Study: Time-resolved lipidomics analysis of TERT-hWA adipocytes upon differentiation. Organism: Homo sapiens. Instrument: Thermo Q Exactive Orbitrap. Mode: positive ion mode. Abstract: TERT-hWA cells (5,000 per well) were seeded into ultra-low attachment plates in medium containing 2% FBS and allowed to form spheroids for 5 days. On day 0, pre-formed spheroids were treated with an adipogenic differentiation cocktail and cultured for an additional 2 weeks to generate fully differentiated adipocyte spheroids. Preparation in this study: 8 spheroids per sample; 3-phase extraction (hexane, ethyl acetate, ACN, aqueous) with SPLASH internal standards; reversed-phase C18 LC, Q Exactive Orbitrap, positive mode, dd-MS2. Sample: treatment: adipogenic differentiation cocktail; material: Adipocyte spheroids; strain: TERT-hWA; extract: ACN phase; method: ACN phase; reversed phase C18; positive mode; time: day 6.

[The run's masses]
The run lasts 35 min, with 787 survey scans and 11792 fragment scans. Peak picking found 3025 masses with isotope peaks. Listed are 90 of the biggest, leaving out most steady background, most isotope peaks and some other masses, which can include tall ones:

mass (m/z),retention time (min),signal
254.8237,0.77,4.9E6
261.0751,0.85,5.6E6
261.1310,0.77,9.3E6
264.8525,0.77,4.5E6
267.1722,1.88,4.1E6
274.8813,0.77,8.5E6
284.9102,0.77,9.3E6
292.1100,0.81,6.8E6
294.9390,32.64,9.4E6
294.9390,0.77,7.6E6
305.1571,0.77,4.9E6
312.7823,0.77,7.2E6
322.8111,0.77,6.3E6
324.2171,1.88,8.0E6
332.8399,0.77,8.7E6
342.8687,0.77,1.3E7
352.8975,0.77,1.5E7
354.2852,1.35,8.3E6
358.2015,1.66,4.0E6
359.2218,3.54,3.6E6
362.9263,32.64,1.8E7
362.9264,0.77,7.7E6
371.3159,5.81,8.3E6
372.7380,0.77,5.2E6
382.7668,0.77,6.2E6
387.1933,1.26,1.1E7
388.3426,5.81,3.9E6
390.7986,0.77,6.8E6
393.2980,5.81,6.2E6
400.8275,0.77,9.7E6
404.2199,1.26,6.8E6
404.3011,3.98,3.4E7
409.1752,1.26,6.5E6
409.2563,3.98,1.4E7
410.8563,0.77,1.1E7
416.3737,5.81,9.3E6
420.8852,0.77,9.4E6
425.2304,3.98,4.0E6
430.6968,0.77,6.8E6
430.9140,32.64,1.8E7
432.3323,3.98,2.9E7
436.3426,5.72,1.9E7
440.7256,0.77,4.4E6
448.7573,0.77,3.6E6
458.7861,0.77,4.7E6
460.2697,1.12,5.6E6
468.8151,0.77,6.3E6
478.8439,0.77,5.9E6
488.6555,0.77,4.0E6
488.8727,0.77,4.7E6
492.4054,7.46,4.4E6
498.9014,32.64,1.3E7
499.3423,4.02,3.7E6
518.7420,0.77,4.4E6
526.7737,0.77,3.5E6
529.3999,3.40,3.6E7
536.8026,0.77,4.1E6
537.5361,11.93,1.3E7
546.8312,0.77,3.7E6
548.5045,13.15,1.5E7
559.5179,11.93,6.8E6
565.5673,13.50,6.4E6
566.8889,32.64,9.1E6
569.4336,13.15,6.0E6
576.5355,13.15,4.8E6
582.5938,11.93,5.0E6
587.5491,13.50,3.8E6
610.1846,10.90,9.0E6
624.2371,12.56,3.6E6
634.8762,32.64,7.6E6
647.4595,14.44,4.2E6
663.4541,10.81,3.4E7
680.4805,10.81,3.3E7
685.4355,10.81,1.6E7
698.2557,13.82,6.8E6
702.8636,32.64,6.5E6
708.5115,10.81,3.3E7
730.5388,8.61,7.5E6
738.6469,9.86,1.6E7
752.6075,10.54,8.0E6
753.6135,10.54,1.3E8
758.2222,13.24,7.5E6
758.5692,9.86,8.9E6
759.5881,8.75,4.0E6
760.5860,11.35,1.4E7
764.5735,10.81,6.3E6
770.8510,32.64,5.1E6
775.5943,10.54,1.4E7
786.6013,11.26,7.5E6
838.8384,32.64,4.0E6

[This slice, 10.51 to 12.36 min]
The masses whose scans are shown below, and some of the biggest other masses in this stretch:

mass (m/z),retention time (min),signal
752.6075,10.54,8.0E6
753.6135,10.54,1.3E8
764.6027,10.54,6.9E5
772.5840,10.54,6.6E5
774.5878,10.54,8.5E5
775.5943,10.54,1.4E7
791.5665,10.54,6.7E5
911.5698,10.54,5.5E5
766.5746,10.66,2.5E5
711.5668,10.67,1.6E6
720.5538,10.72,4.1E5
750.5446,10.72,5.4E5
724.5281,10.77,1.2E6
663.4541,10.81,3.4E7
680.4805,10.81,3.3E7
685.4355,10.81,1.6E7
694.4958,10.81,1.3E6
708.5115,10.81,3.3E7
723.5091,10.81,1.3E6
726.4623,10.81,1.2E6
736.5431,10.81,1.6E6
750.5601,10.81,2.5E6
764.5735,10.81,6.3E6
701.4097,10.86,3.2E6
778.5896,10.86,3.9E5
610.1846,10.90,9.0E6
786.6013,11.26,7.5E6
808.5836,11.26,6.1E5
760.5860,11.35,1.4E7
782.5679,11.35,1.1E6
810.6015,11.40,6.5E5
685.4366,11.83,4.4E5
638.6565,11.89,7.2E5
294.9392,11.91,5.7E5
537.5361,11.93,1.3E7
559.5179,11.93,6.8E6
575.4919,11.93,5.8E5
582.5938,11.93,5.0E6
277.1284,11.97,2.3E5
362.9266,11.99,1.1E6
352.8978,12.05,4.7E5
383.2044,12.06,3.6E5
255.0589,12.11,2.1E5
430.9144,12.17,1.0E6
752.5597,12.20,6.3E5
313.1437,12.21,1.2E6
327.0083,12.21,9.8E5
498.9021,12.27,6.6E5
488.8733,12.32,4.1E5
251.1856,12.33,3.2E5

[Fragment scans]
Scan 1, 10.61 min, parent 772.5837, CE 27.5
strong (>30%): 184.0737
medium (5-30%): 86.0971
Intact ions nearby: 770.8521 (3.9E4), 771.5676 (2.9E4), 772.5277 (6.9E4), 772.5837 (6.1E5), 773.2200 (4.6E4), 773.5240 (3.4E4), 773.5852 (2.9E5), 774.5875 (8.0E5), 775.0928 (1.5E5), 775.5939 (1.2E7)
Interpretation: Ion formula C43H83NO8P+; adduct and structure open. Likely class: Glycerophospholipids.
Peak assignments: 184.0737 = C5H15NO4P+; 86.0971 = C5H12N+

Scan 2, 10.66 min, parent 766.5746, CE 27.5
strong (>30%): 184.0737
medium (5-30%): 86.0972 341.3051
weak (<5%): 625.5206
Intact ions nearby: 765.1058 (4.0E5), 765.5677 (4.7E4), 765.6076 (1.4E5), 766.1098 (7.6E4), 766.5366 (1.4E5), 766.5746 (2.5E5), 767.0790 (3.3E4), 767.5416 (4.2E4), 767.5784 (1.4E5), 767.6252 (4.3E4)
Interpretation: Ion formula C44H81NO7P+; adduct and structure open. Likely class: Glycerophospholipids.
Peak assignments: 625.5206 = C41H69O4+; 341.3051 = C21H41O3+; 184.0737 = C5H15NO4P+; 86.0972 = C5H12N+

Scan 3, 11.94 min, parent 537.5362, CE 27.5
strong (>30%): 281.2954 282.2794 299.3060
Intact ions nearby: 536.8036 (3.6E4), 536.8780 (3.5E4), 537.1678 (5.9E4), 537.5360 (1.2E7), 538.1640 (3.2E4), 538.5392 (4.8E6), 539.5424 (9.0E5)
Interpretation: Likely N-[2-(hexadecanoylamino)ethyl]hexadecanamide, CCCCCCCCCCCCCCCC(=O)NCCNC(=O)CCCCCCCCCCCCCCC or a close isomer (C34H68N2O2, [M+H]+). Likely class: Fatty Acyls.
Peak assignments: 299.3060 = C18H39N2O+; 282.2794 = C18H36NO+; 281.2954 = C18H37N2+

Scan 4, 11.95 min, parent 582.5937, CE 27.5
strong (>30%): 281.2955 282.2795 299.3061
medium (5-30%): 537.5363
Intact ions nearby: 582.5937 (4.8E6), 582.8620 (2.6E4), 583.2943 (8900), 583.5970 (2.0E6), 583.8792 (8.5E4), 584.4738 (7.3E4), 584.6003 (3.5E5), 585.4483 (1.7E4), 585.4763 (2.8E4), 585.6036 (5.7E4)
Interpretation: [M+NH4]+ of C36H72N2O2; a weak lead is N-[2-(hexadecanoylamino)ethyl]octadecanamide, CCCCCCCCCCCCCCCCCC(=O)NCCNC(=O)CCCCCCCCCCCCCCC or something close to it.
Peak assignments: 537.5363 = C34H69N2O2+ (loss of C2H7N); 299.3061 = C18H39N2O+; 282.2795 = C18H36NO+; 281.2955 = C18H37N2+

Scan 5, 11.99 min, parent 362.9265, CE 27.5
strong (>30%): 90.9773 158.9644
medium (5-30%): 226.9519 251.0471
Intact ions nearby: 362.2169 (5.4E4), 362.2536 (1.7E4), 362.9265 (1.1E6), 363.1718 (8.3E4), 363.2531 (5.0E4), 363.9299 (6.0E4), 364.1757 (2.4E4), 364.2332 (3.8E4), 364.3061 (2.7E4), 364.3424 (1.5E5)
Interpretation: Reads as salt cluster ion.

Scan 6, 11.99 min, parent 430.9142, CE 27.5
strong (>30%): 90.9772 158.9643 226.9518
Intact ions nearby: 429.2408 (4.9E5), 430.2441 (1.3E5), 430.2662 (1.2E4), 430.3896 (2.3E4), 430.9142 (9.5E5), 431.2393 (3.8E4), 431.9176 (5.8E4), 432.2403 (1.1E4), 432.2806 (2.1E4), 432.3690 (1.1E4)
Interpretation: Reads as salt cluster ion.

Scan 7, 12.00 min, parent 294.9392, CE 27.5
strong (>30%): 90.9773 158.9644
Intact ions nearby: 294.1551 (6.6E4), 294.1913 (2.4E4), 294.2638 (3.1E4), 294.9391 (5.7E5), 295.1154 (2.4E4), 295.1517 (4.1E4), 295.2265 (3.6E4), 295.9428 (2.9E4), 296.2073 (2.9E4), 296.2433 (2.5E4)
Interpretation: Reads as salt cluster ion.

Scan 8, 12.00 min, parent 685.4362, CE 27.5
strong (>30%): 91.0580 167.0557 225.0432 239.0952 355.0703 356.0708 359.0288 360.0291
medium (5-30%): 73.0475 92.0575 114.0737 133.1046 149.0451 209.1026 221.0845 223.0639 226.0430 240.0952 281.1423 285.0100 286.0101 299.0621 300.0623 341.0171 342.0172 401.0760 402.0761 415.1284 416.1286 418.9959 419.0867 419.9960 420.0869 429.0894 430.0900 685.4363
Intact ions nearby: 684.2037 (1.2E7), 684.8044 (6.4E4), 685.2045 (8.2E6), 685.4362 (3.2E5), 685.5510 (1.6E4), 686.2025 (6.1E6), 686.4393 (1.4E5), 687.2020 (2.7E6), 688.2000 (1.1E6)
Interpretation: Ion formula C42H63NaO4P+; adduct and structure open. Another ion of the same compound would help confirm this. The spectrum may be mixed.

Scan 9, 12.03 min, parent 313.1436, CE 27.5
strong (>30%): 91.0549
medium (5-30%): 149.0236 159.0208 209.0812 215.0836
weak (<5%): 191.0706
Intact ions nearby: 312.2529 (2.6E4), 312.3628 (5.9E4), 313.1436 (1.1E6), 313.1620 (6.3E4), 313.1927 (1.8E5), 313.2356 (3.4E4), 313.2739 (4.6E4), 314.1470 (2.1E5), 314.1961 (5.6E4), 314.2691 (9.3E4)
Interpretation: Likely Benzyl butyl phthalate, CCCCOC(=O)c1ccccc1C(=O)OCc1ccccc1 or a close isomer (C19H20O4, [M+H]+). Likely class: Benzene and substituted derivatives.
Peak assignments: 209.0812 = C11H13O4+; 191.0706 = C11H11O3+; 149.0236 = C8H5O3+; 91.0549 = C7H7+

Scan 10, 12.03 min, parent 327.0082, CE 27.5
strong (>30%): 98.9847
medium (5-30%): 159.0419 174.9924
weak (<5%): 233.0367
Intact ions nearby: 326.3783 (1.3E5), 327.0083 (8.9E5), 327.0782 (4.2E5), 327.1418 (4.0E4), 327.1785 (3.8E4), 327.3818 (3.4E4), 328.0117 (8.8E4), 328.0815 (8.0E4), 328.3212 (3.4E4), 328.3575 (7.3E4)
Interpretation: Best ion formula, uncertain: C9H19Cl3O4P+.

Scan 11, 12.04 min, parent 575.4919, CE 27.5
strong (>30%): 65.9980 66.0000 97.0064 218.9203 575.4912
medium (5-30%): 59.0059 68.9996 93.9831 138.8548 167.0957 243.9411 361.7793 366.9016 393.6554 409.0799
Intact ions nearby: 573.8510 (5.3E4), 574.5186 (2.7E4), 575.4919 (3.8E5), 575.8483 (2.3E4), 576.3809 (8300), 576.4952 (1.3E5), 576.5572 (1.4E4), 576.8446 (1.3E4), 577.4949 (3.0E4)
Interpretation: Elutes with scan 3, and together they fit one molecule, C34H68N2O2, as [M+H]+ there and [M+K]+ here. So this ion is probably C34H68KN2O2+.

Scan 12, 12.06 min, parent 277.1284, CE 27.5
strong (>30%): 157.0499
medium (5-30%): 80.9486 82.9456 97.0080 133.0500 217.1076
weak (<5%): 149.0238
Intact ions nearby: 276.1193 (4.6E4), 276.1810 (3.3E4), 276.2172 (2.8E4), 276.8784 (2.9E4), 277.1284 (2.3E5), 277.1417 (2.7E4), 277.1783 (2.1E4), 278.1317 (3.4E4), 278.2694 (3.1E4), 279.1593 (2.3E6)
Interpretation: [M+H]+ of C12H20O7, probably Triethyl citrate, CCOC(=O)CC(O)(CC(=O)OCC)C(=O)OCC. Likely class: Carboxylic acids and derivatives.
Structure candidates for C12H20O7 [M+H]+, most likely first: Triethyl citrate, CCOC(=O)CC(O)(CC(=O)OCC)C(=O)OCC 0.89; other 0.11
Peak assignments: 217.1076 = C10H17O5+ (loss of C2H4O2); 157.0499 = C7H9O4+; 149.0238 = C8H5O3+; 133.0500 = C5H9O4+

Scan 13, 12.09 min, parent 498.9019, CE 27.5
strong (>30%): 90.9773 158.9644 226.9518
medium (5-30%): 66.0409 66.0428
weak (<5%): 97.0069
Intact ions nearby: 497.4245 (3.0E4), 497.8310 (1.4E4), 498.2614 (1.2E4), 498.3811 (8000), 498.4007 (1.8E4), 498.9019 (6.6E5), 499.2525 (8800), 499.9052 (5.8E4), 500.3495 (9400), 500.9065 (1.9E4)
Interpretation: Reads as salt cluster ion.

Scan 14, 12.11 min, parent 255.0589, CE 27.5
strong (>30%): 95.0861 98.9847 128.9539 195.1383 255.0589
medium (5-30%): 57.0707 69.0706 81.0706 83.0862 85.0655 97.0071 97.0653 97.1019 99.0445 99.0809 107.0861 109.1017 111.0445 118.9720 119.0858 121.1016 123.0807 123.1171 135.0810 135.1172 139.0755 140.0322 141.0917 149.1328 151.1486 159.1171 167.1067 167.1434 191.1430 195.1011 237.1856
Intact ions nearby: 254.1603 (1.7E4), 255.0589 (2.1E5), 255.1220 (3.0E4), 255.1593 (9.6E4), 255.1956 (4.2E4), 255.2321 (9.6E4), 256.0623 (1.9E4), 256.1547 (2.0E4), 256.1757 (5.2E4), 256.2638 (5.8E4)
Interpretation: Fragments with one fitting formula: 99.0445 C5H7O2+. The spectrum may be mixed.

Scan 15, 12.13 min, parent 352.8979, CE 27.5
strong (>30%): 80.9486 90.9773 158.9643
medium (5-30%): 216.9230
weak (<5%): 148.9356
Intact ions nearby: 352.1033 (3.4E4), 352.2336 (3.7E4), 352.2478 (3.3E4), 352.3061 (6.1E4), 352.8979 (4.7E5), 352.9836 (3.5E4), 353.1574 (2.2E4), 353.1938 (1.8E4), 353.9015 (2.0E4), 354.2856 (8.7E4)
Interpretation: Reads as inorganic or metal-containing ion.

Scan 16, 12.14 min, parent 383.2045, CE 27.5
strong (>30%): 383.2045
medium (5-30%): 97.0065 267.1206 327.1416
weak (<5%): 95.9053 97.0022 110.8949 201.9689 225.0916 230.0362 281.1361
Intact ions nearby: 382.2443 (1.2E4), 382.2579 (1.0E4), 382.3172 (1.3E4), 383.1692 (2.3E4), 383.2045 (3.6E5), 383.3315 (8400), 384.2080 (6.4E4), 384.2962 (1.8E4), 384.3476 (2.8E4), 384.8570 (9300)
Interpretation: [M+Na]+ of C18H32O7; best candidate, uncertain: Tributyl citrate, CCCCOC(=O)CC(O)(CC(=O)OCCCC)C(=O)OCCCC. Likely class: Carboxylic acids and derivatives. A better scan would help confirm this.
Structure candidates for C18H32O7 [M+Na]+, most likely first: Tributyl citrate, CCCCOC(=O)CC(O)(CC(=O)OCCCC)C(=O)OCCCC 0.60; tris(2-methylpropyl) 2-hydroxypropane-1,2,3-tricarboxylate, CC(C)COC(=O)CC(O)(CC(=O)OCC(C)C)C(=O)OCC(C)C 0.17; dibutyl 2-(1-butylperoxyethenyl)-2-hydroxybutanedioate, C=C(OOCCCC)C(O)(CC(=O)OCCCC)C(=O)OCCCC 0.04; other 0.19
Peak assignments: 383.2045 = C18H32NaO7+ precursor; 327.1416 = C14H24NaO7+ (loss of C4H8); 281.1361 = C13H22NaO5+; 267.1206 = C12H20NaO5+

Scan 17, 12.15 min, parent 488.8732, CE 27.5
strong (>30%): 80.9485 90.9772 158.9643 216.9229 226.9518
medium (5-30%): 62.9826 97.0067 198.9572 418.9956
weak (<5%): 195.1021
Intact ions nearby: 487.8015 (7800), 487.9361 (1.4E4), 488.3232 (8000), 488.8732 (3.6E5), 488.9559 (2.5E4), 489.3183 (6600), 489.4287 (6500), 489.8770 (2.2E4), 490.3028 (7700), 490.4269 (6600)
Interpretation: Reads as inorganic or metal-containing ion.

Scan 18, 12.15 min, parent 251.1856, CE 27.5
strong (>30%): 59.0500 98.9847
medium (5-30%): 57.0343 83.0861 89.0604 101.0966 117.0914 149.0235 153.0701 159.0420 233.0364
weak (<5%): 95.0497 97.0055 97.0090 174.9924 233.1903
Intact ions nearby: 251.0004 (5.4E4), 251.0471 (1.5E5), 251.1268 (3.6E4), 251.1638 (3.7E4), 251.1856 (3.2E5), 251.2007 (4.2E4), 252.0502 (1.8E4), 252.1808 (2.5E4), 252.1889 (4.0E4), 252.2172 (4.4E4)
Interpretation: Likely formula C12H26O5 ([M+H]+, ion C12H27O5+). Likely class: Organooxygen compounds. The spectrum may be mixed.
Structure candidates for C12H26O5 [M+H]+, most likely first: Tetrapropylene glycol, CC(O)COC(C)COC(C)COC(C)CO 0.31; 1-[2-[2-(2-hydroxypropoxy)propoxy]propoxy]propan-2-ol, CC(O)COCC(C)OCC(C)OCC(C)O 0.06; 3-[3-[3-(3-hydroxypropoxy)propoxy]propoxy]propan-1-ol, OCCCOCCCOCCCOCCCO 0.05; CC(O)COC(C)COCC(C)OCC(C)O 0.03; other 0.55
Peak assignments: 117.0914 = C6H13O2+; 101.0966 = C6H13O+; 95.0497 = C6H7O+; 89.0604 = C4H9O2+; 83.0861 = C6H11+; 59.0500 = C3H7O+; 57.0343 = C3H5O+

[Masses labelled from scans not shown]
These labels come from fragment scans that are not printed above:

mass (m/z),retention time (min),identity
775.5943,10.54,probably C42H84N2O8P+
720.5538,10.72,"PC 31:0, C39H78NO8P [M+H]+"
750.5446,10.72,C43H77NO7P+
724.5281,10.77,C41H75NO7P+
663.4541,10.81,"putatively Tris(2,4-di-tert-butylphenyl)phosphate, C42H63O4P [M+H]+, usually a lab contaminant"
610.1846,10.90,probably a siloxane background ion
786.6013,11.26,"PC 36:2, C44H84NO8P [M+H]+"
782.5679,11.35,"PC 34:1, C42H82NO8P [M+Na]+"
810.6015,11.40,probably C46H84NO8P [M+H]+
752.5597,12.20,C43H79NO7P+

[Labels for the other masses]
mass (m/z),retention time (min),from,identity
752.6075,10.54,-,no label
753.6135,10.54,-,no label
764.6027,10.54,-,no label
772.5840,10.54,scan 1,C43H83NO8P+
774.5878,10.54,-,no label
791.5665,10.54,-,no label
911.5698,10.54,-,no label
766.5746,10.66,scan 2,C44H81NO7P+
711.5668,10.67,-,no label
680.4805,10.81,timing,"probably [M+NH4]+ of the molecule that gives 663.4541 (putatively Tris(2,4-di-tert-butylphenyl)phosphate), usually a lab contaminant"
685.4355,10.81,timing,"probably [M+Na]+ of the molecule that gives 663.4541 (putatively Tris(2,4-di-tert-butylphenyl)phosphate), usually a lab contaminant"
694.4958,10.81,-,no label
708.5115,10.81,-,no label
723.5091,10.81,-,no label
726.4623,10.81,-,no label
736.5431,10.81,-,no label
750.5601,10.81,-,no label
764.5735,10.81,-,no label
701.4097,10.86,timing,"probably [M+K]+ of the molecule that gives 663.4541 (putatively Tris(2,4-di-tert-butylphenyl)phosphate), usually a lab contaminant"
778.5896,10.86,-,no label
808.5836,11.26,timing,probably [M+Na]+ of the molecule that gives 786.6013 (PC 36:2)
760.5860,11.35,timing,probably [M+H]+ of the molecule that gives 782.5679 (PC 34:1)
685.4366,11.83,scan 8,probably C42H63NaO4P+ (the spectrum may be mixed)
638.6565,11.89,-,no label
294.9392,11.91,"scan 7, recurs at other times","probably a salt cluster ion (perhaps background, or a peak's tail)"
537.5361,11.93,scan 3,"likely N-[2-(hexadecanoylamino)ethyl]hexadecanamide or an isomer, C34H68N2O2 [M+H]+, usually a lab contaminant"
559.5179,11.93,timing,"probably [M+Na]+ of the molecule that gives 537.5361 (likely N-[2-(hexadecanoylamino)ethyl]hexadecanamide or an isomer), usually a lab contaminant"
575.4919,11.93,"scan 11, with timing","probably [M+K]+ of the molecule that gives 537.5361 (likely N-[2-(hexadecanoylamino)ethyl]hexadecanamide or an isomer), usually a lab contaminant"
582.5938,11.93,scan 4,"tentatively N-[2-(hexadecanoylamino)ethyl]octadecanamide or an isomer, C36H72N2O2 [M+NH4]+, usually a lab contaminant"
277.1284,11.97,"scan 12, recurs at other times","likely Triethyl citrate, C12H20O7 [M+H]+, usually a lab contaminant (perhaps background, or a peak's tail)"
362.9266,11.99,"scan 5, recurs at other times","probably a salt cluster ion (perhaps background, or a peak's tail)"
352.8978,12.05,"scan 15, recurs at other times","probably an inorganic or metal-containing ion (perhaps background, or a peak's tail)"
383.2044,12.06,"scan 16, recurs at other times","tentatively Tributyl citrate, C18H32O7 [M+Na]+, usually a lab contaminant (perhaps background, or a peak's tail)"
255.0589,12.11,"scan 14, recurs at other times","no label (perhaps background, or a peak's tail)"
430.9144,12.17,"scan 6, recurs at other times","probably a salt cluster ion (perhaps background, or a peak's tail)"
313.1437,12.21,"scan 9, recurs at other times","likely Benzyl butyl phthalate or an isomer, C19H20O4 [M+H]+, usually a lab contaminant (perhaps background, or a peak's tail)"
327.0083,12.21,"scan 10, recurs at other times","tentatively C9H19Cl3O4P+ (perhaps background, or a peak's tail)"
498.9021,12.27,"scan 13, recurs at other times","probably a salt cluster ion (perhaps background, or a peak's tail)"
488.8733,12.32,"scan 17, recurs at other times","probably an inorganic or metal-containing ion (perhaps background, or a peak's tail)"
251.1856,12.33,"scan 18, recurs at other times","probably C12H26O5 [M+H]+ (the spectrum may be mixed) (perhaps background, or a peak's tail)"

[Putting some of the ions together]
- At 10.81 min, 4 masses probably come from one molecule, putatively Tris(2,4-di-tert-butylphenyl)phosphate (C42H63O4P), usually a lab contaminant: 663.4541 [M+H]+, 685.4355 [M+Na]+, 680.4805 [M+NH4]+ and 701.4097 [M+K]+.
- At 11.26 min, 2 masses probably come from one molecule, PC 36:2 (C44H84NO8P): 786.6013 [M+H]+ and 808.5836 [M+Na]+.
- At 11.35 min, 2 masses probably come from one molecule, PC 34:1 (C42H82NO8P): 782.5679 [M+Na]+ and 760.5860 [M+H]+.
- At 11.93 min, 3 masses probably come from one molecule, likely N-[2-(hexadecanoylamino)ethyl]hexadecanamide or an isomer (C34H68N2O2), usually a lab contaminant: 537.5361 [M+H]+, 559.5179 [M+Na]+ and 575.4919 [M+K]+.